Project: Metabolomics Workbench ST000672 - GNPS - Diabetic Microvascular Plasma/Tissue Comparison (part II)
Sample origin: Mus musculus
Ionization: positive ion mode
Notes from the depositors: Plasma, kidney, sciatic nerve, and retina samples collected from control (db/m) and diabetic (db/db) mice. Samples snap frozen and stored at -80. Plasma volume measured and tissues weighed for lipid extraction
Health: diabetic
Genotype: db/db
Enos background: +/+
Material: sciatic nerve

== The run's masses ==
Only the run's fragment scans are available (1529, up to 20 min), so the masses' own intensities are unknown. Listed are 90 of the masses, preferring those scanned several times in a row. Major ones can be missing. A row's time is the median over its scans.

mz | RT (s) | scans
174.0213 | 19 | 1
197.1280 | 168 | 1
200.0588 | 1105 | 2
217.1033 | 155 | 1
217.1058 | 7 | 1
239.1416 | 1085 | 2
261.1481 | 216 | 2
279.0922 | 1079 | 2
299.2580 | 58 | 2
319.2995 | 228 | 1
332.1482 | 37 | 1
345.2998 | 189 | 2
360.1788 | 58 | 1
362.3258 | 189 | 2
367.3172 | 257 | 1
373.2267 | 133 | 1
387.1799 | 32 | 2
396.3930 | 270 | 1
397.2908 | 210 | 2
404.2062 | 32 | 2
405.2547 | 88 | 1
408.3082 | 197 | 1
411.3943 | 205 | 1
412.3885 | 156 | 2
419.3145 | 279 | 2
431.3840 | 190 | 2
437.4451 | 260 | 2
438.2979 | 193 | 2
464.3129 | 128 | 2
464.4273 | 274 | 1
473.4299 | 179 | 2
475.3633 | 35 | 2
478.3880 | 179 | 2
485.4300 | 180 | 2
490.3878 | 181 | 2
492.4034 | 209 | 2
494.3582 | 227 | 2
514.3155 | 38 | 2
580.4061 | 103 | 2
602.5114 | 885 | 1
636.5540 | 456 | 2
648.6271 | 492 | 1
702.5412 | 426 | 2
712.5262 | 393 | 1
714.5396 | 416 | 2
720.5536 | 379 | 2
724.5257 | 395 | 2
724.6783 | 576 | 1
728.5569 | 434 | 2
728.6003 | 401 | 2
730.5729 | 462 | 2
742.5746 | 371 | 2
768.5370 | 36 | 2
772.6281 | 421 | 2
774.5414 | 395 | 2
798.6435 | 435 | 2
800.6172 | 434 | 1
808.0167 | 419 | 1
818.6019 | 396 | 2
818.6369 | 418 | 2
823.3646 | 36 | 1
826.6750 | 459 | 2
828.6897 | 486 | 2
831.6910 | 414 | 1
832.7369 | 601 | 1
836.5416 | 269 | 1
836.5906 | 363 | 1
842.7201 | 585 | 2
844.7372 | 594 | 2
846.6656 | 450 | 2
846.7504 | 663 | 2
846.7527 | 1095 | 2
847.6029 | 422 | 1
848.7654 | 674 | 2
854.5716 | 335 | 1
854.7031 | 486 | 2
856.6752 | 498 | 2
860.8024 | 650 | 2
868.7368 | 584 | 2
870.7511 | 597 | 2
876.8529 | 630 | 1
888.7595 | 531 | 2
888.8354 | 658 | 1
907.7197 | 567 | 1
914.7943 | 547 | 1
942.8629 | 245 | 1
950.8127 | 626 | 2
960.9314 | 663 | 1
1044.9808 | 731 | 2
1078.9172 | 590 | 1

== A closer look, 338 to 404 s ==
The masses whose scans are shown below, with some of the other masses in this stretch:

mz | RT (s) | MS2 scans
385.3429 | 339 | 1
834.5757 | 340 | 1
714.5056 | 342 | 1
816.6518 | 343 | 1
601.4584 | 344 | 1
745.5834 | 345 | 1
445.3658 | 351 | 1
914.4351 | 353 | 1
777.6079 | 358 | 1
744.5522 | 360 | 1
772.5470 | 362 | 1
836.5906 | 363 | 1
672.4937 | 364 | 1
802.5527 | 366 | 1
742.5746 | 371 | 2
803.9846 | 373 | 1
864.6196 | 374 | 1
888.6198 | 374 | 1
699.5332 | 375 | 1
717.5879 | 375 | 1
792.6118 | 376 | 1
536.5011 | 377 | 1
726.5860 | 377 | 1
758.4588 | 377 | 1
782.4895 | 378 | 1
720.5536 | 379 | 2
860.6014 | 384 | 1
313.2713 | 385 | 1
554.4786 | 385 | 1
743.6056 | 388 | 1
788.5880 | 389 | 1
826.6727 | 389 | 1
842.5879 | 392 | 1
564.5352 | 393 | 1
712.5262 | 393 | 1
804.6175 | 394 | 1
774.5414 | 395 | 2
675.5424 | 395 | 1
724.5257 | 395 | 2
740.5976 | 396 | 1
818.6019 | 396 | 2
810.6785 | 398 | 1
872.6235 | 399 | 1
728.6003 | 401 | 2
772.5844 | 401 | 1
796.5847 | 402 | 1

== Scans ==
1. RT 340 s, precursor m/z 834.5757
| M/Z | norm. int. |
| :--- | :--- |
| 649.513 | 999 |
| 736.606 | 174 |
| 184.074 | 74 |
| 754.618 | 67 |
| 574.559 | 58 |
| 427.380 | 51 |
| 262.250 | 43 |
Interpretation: Probably SHexCer 38:2;O2, C44H83NO11S, as [M+H]+. Confidence 0.72.
Fragment ions:
754.618 C44H84NO8+
574.559 C38H72NO2+
427.380 C26H51O4+

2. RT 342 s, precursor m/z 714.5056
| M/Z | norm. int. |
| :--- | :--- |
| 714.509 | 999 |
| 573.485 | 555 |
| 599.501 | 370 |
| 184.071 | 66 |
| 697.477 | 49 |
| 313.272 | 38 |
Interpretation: Ion formula probably C39H73NO8P+. A better scan would help confirm this.

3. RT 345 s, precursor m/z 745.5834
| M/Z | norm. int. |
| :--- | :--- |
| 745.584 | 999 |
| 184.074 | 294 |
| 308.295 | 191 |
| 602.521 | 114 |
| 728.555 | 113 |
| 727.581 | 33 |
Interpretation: A weak lead: SM 36:2;O3, C41H82N2O7P, [M]+. Confidence 0.61.
Fragment ions:
745.584 C41H82N2O7P+ (precursor)
727.581 C41H80N2O6P+
308.295 C20H38NO+
184.074 C5H15NO4P+

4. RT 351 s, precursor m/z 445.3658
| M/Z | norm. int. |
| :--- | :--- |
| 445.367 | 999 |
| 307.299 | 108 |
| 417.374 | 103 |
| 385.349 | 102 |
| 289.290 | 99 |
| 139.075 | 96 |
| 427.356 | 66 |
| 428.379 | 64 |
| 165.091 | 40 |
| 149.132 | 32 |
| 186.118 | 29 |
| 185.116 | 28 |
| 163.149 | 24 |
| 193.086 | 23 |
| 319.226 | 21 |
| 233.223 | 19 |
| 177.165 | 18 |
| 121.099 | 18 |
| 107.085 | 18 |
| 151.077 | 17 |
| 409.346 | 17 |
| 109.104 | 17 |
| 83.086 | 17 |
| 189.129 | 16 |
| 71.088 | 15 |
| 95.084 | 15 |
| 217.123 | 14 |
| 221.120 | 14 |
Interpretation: Ion formula probably C29H49O3+. A better scan would help confirm this. Confidence 0.77.
Fragment ions:
445.367 C29H49O3+ (precursor)
427.356 C29H47O2+
417.374 C28H49O2+
409.346 C29H45O+
385.349 C27H45O+
319.226 C20H31O3+
307.299 C21H39O+
289.290 C21H37+
217.123 C14H17O2+
193.086 C11H13O3+
177.165 C13H21+
165.091 C10H13O2+
163.149 C12H19+
149.132 C11H17+
139.075 C8H11O2+
107.085 C8H11+
83.086 C6H11+

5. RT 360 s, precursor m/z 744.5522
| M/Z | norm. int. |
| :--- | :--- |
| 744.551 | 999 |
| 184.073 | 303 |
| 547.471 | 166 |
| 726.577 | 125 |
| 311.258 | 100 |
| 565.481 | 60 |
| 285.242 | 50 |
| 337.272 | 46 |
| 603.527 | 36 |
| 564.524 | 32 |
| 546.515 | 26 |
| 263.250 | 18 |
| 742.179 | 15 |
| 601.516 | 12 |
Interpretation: Ion formula probably C41H79NO8P+. A better scan would help confirm this. Confidence 0.66.
Fragment ions:
744.551 C41H79NO8P+ (precursor)
565.481 C35H65O5+
547.471 C35H63O4+
311.258 C19H35O3+
285.242 C17H33O3+
184.073 C5H15NO4P+

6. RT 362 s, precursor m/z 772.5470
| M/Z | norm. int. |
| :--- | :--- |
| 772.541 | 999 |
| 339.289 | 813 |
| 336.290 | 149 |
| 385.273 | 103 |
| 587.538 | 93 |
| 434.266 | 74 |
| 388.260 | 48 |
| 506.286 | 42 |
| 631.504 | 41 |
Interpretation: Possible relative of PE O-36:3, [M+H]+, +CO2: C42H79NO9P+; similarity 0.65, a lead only.

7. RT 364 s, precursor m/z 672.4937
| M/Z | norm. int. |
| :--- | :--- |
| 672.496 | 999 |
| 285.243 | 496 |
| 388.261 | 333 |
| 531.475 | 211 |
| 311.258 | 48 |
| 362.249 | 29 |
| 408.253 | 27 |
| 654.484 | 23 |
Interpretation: A weak lead: PE O-32:3, C37H70NO7P, [M+H]+. Confidence 0.66.
Fragment ions:
672.496 C37H71NO7P+ (precursor)
654.484 C37H69NO6P+
531.475 C35H63O3+
408.253 C19H39NO6P+
388.261 C20H39NO4P+
362.249 C25H32NO+
311.258 C19H35O3+
285.243 C17H33O3+

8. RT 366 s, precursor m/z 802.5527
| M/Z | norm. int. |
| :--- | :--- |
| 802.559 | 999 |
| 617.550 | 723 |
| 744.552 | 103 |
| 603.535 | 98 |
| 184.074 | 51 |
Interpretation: Fragments are those of a phosphatidylserine. Mass fits PS 37:2, C43H80NO10P, as [M+H]+. Sum composition; the individual chains are not resolved.
Fragment ions:
802.559 C43H81NO10P+ (precursor)
744.552 C41H79NO8P+
617.550 C40H73O4+
603.535 C39H71O4+

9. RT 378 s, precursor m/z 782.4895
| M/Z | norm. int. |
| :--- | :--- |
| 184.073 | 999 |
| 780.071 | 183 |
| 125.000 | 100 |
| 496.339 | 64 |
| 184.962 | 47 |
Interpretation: Ion formula probably C42H73NO10P+. Confidence 0.79. Class: Glycerophospholipids.
Candidates for C42H72NO10P [M+H]+, with the chance of each:
CCCCC=CCCCCCCCC(=O)OCC(COP(=O)([O-])OCC[N+](C)(C)C)OC(=O)CCCC=CCC1C=CC(=O)C1C=CC(O)CCCCC (0.17)
CCCCC=CCCCCCCCC(=O)OC(COC(=O)CCCC=CCC1C=CC(=O)C1C=CC(O)CCCCC)COP(=O)([O-])OCC[N+](C)(C)C (0.06)
none of these (0.77)
Fragment ions:
496.339 C24H51NO7P+
184.073 C5H15NO4P+
125.000 C2H6O4P+

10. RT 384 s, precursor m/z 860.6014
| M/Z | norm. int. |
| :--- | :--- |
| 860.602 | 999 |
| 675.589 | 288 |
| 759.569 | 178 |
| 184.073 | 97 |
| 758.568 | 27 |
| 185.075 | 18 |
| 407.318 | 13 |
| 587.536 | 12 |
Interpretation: A weak lead: PS 40:2;O, C46H86NO11P, [M+H]+. Confidence 0.69.
Fragment ions:
860.602 C46H87NO11P+ (precursor)
675.589 C43H80O3P+
407.318 C25H43O4+
184.073 C5H15NO4P+

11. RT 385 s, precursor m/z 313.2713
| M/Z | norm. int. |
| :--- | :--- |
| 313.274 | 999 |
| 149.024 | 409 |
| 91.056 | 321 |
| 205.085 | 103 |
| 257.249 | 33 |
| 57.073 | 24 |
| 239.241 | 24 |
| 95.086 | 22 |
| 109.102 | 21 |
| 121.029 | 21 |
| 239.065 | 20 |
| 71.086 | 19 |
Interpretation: Fragments with one fitting formula: 109.102 C8H13+, 95.086 C7H11+.

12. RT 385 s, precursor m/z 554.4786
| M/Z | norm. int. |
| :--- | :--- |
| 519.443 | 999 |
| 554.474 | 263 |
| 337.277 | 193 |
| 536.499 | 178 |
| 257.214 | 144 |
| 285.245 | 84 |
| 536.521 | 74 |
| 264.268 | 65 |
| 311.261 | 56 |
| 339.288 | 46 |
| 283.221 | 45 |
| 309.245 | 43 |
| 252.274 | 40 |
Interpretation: C33H64NO5+; most likely C33H60O5 as [M+NH4]+. No structure assigned. Confidence 0.84. Class: Glycerolipids. A better scan would help confirm this.
Fragment ions:
554.474 C33H64NO5+ (precursor)
519.443 C33H59O4+
309.245 C19H33O3+
285.245 C17H33O3+
264.268 C18H34N+
257.214 C18H27N+•

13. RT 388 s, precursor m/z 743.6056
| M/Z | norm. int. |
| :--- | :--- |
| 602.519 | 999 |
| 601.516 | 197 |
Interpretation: Candidate ion formulas, none certain: C42H84N2O6P+, score 0.11.

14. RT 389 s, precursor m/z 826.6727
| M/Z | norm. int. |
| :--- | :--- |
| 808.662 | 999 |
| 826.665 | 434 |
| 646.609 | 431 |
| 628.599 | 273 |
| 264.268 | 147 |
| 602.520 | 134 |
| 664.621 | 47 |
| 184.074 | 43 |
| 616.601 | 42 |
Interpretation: Ion formula C48H92NO9+; adduct and structure open.

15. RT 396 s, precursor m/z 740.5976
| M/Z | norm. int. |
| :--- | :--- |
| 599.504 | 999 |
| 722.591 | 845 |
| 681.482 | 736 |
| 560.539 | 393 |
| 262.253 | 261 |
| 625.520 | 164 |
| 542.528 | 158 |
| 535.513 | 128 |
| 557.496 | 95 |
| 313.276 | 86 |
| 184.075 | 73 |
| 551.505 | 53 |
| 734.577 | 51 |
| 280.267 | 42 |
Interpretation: Ion formula C43H82NO8+; adduct and structure open. Confidence 0.98. Class: Sphingolipids.
Fragment ions:
722.591 C43H80NO7+
625.520 C41H69O4+
560.539 C37H70NO2+
551.505 C35H67O4+
535.513 C35H67O3+
313.276 C19H37O3+
262.253 C18H32N+

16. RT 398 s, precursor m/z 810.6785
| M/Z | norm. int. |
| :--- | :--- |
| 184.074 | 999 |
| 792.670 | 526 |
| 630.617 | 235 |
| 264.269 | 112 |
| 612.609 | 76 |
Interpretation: Neutral losses: H2O to 792.670, C6H12O6 to 630.617.

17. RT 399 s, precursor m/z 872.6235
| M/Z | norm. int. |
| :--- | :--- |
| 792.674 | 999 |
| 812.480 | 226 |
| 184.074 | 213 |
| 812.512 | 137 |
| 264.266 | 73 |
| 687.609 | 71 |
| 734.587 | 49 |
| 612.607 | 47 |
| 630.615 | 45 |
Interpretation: A weak lead: SHexCer 42:2;O2, C48H91NO11S, [M+H-H2O]+. Another ion of the same compound would help confirm this. Confidence 0.52.
Fragment ions:
792.674 C48H90NO7+
687.609 C45H83O2S+
612.607 C42H78NO+

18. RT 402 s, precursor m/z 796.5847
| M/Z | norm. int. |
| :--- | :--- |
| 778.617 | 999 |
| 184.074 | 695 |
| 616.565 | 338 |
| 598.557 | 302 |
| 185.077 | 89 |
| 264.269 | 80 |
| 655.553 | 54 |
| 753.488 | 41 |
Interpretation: Ion formula C45H83NO8P+; adduct and structure open. Confidence 0.92. Class: Glycerophospholipids.
Fragment ions:
616.565 C40H74NO3+
598.557 C40H72NO2+
264.269 C18H34N+
184.074 C5H15NO4P+

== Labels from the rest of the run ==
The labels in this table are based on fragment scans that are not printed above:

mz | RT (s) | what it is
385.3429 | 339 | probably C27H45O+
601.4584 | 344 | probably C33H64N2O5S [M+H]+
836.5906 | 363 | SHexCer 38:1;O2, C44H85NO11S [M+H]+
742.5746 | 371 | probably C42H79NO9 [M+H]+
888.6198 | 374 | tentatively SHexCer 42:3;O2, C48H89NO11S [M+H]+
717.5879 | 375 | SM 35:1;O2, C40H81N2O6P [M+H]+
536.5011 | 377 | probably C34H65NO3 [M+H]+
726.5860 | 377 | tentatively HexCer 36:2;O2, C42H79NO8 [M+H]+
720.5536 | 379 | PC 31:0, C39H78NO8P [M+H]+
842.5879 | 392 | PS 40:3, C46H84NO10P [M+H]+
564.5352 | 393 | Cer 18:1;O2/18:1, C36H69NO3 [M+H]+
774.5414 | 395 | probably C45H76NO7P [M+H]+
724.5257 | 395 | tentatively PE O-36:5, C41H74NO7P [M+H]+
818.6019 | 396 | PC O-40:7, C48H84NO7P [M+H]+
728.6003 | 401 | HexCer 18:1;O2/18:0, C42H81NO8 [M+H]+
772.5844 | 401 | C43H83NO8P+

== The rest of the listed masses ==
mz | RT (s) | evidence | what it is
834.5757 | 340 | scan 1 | likely SHexCer 38:2;O2, C44H83NO11S [M+H]+
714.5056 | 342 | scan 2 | tentatively C39H73NO8P+
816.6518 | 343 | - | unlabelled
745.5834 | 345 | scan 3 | tentatively SM 36:2;O3, C41H82N2O7P [M]+
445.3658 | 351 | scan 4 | tentatively C29H49O3+
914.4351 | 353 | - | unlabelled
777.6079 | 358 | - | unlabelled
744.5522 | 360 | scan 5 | tentatively C41H79NO8P+
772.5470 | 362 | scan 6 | unlabelled
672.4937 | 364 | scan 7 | tentatively PE O-32:3, C37H70NO7P [M+H]+
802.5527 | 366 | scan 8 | PS 37:2, C43H80NO10P [M+H]+
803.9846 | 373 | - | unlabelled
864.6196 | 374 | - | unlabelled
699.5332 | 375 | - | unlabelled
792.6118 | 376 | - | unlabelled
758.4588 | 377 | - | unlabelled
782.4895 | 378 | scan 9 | tentatively C42H73NO10P+
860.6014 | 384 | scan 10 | tentatively PS 40:2;O, C46H86NO11P [M+H]+
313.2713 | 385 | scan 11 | unlabelled
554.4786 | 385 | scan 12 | probably C33H60O5 [M+NH4]+
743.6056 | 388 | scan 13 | unlabelled
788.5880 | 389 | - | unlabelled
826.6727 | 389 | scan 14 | probably C48H92NO9+
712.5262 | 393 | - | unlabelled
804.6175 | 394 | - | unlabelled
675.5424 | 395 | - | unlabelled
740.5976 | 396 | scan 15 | C43H82NO8+
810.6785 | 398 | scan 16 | unlabelled
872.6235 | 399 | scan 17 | tentatively SHexCer 42:2;O2, C48H91NO11S [M+H-H2O]+
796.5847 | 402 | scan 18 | C45H83NO8P+